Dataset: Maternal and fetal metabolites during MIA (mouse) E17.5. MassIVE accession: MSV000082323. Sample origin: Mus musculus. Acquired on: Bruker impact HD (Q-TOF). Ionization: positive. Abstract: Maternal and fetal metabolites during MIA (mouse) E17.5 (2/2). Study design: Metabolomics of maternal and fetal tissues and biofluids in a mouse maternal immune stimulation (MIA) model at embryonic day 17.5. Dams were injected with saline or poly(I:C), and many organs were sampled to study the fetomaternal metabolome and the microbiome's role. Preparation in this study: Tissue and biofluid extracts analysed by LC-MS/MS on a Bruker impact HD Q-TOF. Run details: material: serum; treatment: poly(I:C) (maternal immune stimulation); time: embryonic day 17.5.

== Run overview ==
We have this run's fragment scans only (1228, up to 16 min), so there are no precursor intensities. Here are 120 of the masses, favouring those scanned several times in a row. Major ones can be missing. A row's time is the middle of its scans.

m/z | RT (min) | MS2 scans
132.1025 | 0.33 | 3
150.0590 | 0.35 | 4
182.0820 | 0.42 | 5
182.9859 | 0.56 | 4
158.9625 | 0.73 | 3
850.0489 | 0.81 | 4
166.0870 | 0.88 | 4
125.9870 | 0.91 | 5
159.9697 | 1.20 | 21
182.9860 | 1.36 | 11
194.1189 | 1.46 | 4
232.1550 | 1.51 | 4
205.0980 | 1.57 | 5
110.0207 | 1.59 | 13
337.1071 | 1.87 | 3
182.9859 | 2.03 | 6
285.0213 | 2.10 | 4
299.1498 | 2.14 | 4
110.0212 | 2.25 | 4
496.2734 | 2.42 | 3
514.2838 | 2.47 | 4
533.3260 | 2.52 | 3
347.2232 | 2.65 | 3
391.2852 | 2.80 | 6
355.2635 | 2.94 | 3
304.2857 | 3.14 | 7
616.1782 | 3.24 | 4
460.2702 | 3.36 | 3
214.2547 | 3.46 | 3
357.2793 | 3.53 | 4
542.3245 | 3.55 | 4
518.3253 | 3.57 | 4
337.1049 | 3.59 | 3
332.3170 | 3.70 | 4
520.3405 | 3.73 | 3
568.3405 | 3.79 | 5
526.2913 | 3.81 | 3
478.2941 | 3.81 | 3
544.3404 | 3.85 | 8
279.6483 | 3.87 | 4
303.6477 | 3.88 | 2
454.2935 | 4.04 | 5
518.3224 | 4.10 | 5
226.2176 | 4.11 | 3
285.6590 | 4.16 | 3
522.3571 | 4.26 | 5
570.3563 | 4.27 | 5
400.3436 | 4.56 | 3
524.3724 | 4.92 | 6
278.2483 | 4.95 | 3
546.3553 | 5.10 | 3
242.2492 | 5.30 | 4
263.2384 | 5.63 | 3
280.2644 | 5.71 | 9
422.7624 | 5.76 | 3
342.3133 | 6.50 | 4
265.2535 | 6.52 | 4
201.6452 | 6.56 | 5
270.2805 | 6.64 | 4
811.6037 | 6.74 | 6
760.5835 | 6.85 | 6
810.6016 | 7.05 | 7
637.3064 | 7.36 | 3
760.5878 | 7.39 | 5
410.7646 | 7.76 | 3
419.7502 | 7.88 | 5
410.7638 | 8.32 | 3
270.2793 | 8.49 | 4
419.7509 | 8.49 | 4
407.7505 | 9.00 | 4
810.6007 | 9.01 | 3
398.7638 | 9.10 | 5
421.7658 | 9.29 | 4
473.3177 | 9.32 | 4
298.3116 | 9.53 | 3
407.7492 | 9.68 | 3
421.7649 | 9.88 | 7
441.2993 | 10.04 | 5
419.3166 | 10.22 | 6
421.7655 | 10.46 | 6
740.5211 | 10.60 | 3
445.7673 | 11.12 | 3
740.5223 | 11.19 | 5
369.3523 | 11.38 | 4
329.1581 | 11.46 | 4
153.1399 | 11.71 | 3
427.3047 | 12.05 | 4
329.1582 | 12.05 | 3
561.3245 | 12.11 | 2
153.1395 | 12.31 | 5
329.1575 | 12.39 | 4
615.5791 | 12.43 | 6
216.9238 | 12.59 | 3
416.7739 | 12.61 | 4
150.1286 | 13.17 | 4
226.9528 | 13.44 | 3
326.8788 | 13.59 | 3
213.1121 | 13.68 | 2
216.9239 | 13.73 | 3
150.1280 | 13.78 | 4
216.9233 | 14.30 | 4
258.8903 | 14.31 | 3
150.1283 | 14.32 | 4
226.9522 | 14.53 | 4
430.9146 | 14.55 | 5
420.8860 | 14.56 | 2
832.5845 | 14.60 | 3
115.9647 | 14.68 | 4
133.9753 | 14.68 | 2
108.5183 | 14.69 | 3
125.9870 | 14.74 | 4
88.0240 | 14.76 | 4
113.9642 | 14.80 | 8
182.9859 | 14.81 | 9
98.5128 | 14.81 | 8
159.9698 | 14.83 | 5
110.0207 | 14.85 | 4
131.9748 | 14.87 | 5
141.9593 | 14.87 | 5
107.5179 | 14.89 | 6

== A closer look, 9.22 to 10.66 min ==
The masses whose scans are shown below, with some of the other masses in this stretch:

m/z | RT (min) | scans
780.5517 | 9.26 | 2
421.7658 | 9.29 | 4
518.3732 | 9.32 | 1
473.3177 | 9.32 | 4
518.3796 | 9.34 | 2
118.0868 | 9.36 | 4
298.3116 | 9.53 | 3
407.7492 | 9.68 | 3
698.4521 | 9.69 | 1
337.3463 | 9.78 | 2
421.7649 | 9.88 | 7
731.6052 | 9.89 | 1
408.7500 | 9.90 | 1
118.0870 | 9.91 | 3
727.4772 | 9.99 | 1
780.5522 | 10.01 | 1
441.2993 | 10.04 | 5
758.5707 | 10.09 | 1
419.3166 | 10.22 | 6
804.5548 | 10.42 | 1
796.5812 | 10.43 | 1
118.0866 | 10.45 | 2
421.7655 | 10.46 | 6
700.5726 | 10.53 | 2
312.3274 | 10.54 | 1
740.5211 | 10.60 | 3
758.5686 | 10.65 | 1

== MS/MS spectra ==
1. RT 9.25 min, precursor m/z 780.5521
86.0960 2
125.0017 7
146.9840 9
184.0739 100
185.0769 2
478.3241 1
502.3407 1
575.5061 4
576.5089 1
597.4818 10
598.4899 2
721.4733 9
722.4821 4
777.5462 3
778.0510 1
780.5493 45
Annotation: Ion formula probably C42H80NNaO8P+. (p = 0.62). Class: Glycerophospholipids.
Peaks:
146.9840 = C4H4O4P+
721.4733 = C39H71NaO8P+
780.5493 = precursor

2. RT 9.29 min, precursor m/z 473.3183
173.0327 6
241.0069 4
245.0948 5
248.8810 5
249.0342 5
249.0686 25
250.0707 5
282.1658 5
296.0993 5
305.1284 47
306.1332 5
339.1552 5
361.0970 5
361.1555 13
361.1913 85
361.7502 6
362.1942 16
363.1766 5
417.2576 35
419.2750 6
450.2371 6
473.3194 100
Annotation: Likely formula C29H45O3P ([M+H]+, ion C29H46O3P+). (p = 0.88). Class: Benzene and substituted derivatives.
Peaks:
305.1284 = C17H22O3P+
361.1913 = C21H30O3P+
417.2576 = C25H38O3P+
473.3194 = precursor
Possible structures for C29H45O3P [M+H]+ (probability):
CC(C)(C)c1ccc(OP(C)(=O)Oc2ccc(C(C)(C)C)cc2C(C)(C)C)c(C(C)(C)C)c1 (0.25)
bis(2,4-ditert-butylphenyl) methyl phosphite, COP(Oc1ccc(C(C)(C)C)cc1C(C)(C)C)Oc1ccc(C(C)(C)C)cc1C(C)(C)C (0.14)
Cc1cc(C(C)(C)C)c(OP(O)Oc2ccc(C(C)(C)C)cc2C(C)(C)C)c(C(C)(C)C)c1 (0.11)
something else (0.50)

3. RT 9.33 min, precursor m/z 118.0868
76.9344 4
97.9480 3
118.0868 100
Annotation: Ion formula probably C5H12NO2+. A better scan would help confirm this.

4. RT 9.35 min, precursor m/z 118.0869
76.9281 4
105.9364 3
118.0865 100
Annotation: Ion formula probably C5H12NO2+. A better scan would help confirm this.

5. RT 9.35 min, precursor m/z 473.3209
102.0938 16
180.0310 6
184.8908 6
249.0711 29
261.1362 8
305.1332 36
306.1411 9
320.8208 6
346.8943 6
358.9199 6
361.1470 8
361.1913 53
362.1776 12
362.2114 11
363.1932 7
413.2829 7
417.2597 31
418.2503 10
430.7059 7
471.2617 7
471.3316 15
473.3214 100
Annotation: Ion formula probably C29H46O3P+. A better scan would help confirm this.

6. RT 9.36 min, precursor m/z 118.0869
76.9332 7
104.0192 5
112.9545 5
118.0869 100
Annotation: Ion formula probably C5H12NO2+.

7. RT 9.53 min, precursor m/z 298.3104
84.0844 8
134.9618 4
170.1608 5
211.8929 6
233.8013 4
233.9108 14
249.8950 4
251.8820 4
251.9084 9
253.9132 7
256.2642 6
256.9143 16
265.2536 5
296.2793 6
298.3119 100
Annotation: Ion formula probably C19H40NO+.

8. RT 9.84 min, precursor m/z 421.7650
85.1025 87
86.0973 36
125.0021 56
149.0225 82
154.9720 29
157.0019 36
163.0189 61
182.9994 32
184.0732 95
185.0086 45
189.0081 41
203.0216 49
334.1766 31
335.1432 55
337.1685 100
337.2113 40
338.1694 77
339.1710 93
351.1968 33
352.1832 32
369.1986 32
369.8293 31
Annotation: Unassigned.

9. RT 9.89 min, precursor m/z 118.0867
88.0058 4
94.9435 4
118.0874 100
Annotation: Ion formula probably C5H12NO2+. A better scan would help confirm this.

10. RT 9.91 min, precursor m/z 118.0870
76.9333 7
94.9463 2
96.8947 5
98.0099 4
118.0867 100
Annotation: Ion formula probably C5H12NO2+.

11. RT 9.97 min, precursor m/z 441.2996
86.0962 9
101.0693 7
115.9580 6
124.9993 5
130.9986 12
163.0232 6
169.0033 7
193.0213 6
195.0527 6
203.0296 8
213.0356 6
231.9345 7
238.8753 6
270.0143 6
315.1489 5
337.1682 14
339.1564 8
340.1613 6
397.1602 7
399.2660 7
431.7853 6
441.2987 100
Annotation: No annotation.

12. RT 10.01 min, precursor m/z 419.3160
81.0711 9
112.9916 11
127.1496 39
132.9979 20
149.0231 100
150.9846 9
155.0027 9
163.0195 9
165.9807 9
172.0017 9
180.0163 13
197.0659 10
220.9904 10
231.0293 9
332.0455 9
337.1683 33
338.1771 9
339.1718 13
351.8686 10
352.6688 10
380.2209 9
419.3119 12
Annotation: Likely formula C26H42O4 ([M+H]+, ion C26H43O4+).

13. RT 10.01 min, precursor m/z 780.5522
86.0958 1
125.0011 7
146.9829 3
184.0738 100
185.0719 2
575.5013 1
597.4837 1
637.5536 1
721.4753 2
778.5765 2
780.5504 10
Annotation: Likely formula C44H78NO8P ([M+H]+, ion C44H79NO8P+). (p = 0.99). Class: Glycerophospholipids.
Peaks:
125.0011 = C2H6O4P+
184.0738 = C5H15NO4P+
780.5504 = precursor

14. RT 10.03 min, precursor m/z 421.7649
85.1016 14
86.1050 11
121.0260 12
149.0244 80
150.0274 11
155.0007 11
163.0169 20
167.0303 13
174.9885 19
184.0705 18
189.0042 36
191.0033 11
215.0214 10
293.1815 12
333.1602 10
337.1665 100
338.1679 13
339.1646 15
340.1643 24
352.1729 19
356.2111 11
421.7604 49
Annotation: No confident match or formula.

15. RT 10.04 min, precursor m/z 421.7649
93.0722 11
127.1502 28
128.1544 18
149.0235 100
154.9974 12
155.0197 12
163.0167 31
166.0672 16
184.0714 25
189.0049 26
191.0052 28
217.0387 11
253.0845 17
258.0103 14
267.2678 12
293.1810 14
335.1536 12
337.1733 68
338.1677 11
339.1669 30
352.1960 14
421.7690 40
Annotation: No annotation.

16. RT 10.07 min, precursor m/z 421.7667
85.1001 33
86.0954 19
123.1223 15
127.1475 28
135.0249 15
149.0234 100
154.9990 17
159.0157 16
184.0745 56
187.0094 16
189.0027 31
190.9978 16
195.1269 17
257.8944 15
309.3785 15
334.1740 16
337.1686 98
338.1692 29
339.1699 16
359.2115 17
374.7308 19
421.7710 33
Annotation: Unassigned.

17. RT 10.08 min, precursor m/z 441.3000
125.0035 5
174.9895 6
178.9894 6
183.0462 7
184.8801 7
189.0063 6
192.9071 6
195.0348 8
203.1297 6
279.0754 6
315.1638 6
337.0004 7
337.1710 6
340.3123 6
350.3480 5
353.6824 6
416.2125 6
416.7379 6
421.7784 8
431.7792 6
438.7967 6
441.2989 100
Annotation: Ion formula probably C26H42NaO4+. Another ion of the same compound would help confirm this.

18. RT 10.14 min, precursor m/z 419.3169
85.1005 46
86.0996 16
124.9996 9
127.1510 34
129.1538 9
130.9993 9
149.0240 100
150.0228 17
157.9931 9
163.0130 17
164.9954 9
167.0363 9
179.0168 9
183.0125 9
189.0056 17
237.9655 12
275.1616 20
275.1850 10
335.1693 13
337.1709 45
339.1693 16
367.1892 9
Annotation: Composition C26H43O4+; not identified further. Some main peaks are unassigned, so the spectrum may be mixed.

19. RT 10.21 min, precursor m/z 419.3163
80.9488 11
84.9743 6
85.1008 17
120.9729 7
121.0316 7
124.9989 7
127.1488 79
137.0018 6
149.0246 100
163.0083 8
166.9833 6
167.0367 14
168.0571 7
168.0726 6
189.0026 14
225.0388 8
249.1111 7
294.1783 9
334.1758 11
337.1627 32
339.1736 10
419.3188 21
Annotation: Likely formula C26H42O4 ([M+H]+, ion C26H43O4+). (p = 0.72). Class: Benzene and substituted derivatives.
Peaks:
85.1008 = C6H13+
127.1488 = C9H19+
149.0246 = C8H5O3+
249.1111 = C14H17O4+
419.3188 = precursor
Possible structures for C26H42O4 [M+H]+ (probability):
Diisononyl phthalate, CC(C)CCCCCCOC(=O)c1ccccc1C(=O)OCCCCCCC(C)C (0.10)
Di(2,6-dimethyl-4-heptyl) phthalate, CC(C)CC(CC(C)C)OC(=O)c1ccccc1C(=O)OC(CC(C)C)CC(C)C (0.10)
Bis(3,5,5-trimethylhexyl) phthalate, CC(CCOC(=O)c1ccccc1C(=O)OCCC(C)CC(C)(C)C)CC(C)(C)C (0.04)
Octyl decyl phthalate, CCCCCCCCCCOC(=O)c1ccccc1C(=O)OCCCCCCCC (0.03)
something else (0.73)

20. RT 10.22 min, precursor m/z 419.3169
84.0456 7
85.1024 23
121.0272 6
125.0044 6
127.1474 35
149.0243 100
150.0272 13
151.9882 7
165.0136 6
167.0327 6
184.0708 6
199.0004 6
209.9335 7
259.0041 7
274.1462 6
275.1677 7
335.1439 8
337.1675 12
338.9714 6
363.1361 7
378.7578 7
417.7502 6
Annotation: Likely formula C26H42O4 ([M+H]+, ion C26H43O4+). (p = 0.78). Class: Benzene and substituted derivatives.
Peaks:
85.1024 = C6H13+
121.0272 = C7H5O2+
127.1474 = C9H19+
149.0243 = C8H5O3+
167.0327 = C8H7O4+
Possible structures for C26H42O4 [M+H]+ (probability):
Diisononyl phthalate, CC(C)CCCCCCOC(=O)c1ccccc1C(=O)OCCCCCCC(C)C (0.10)
Dinonyl phthalate, CCCCCCCCCOC(=O)c1ccccc1C(=O)OCCCCCCCCC (0.04)
Octyl decyl phthalate, CCCCCCCCCCOC(=O)c1ccccc1C(=O)OCCCCCCCC (0.04)
something else (0.82)

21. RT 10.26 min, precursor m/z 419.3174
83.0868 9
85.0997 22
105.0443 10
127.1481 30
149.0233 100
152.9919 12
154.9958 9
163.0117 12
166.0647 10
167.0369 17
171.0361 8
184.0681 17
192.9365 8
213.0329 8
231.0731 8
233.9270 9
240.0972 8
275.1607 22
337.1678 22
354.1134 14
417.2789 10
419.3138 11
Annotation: Ion formula probably C26H43O4+.

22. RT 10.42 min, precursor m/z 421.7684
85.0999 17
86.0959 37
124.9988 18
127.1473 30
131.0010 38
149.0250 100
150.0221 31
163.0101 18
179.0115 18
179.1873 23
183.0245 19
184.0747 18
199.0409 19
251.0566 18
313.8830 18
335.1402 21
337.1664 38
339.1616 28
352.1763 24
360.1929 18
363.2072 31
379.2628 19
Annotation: No annotation.

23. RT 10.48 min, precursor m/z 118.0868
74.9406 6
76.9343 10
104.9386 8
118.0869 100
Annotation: Ion formula probably C5H12NO2+.

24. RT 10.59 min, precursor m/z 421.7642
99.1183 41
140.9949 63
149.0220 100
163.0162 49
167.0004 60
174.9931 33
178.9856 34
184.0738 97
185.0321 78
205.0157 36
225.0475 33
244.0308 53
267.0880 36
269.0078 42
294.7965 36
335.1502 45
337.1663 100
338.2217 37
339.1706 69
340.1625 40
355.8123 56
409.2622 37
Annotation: No confident match or formula.

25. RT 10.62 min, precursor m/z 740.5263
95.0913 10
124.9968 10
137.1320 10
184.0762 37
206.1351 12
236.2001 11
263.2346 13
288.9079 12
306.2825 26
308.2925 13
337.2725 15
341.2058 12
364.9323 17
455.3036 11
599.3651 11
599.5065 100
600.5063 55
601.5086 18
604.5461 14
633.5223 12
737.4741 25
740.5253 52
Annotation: Ion formula probably C41H75NO8P+. (p = 0.83).
Peaks:
137.1320 = C10H17+
184.0762 = C12H10NO+
236.2001 = C15H26NO+
308.2925 = C20H38NO+
337.2725 = C21H37O3+
599.5065 = C39H67O4+
740.5253 = precursor

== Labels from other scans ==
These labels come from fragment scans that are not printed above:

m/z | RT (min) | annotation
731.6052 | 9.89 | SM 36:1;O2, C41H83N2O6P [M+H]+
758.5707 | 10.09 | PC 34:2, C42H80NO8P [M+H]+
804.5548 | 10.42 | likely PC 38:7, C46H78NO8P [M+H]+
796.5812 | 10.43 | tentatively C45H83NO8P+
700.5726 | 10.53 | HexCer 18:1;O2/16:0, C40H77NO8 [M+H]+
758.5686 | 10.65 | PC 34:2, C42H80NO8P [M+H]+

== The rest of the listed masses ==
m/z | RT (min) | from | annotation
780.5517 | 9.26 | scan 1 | tentatively C42H80NNaO8P+
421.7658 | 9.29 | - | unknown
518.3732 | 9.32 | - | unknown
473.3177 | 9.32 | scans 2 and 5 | probably C29H45O3P [M+H]+
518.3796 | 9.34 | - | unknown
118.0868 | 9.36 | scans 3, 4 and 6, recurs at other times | tentatively C5H12NO2+ (perhaps background, or a peak's tail)
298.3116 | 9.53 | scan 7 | tentatively C19H40NO+
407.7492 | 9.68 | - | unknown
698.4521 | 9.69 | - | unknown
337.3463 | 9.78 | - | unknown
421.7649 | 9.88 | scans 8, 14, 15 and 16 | unknown
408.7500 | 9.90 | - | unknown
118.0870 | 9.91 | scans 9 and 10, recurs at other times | tentatively C5H12NO2+ (perhaps background, or a peak's tail)
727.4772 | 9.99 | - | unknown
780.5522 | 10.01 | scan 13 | probably C44H78NO8P [M+H]+
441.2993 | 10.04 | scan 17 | tentatively C26H42NaO4+
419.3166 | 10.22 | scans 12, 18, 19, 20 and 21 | probably C26H42O4 [M+H]+
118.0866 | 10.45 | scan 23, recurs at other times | tentatively C5H12NO2+ (perhaps background, or a peak's tail)
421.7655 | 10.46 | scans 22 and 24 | unknown
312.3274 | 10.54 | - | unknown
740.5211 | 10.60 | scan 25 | tentatively C41H75NO8P+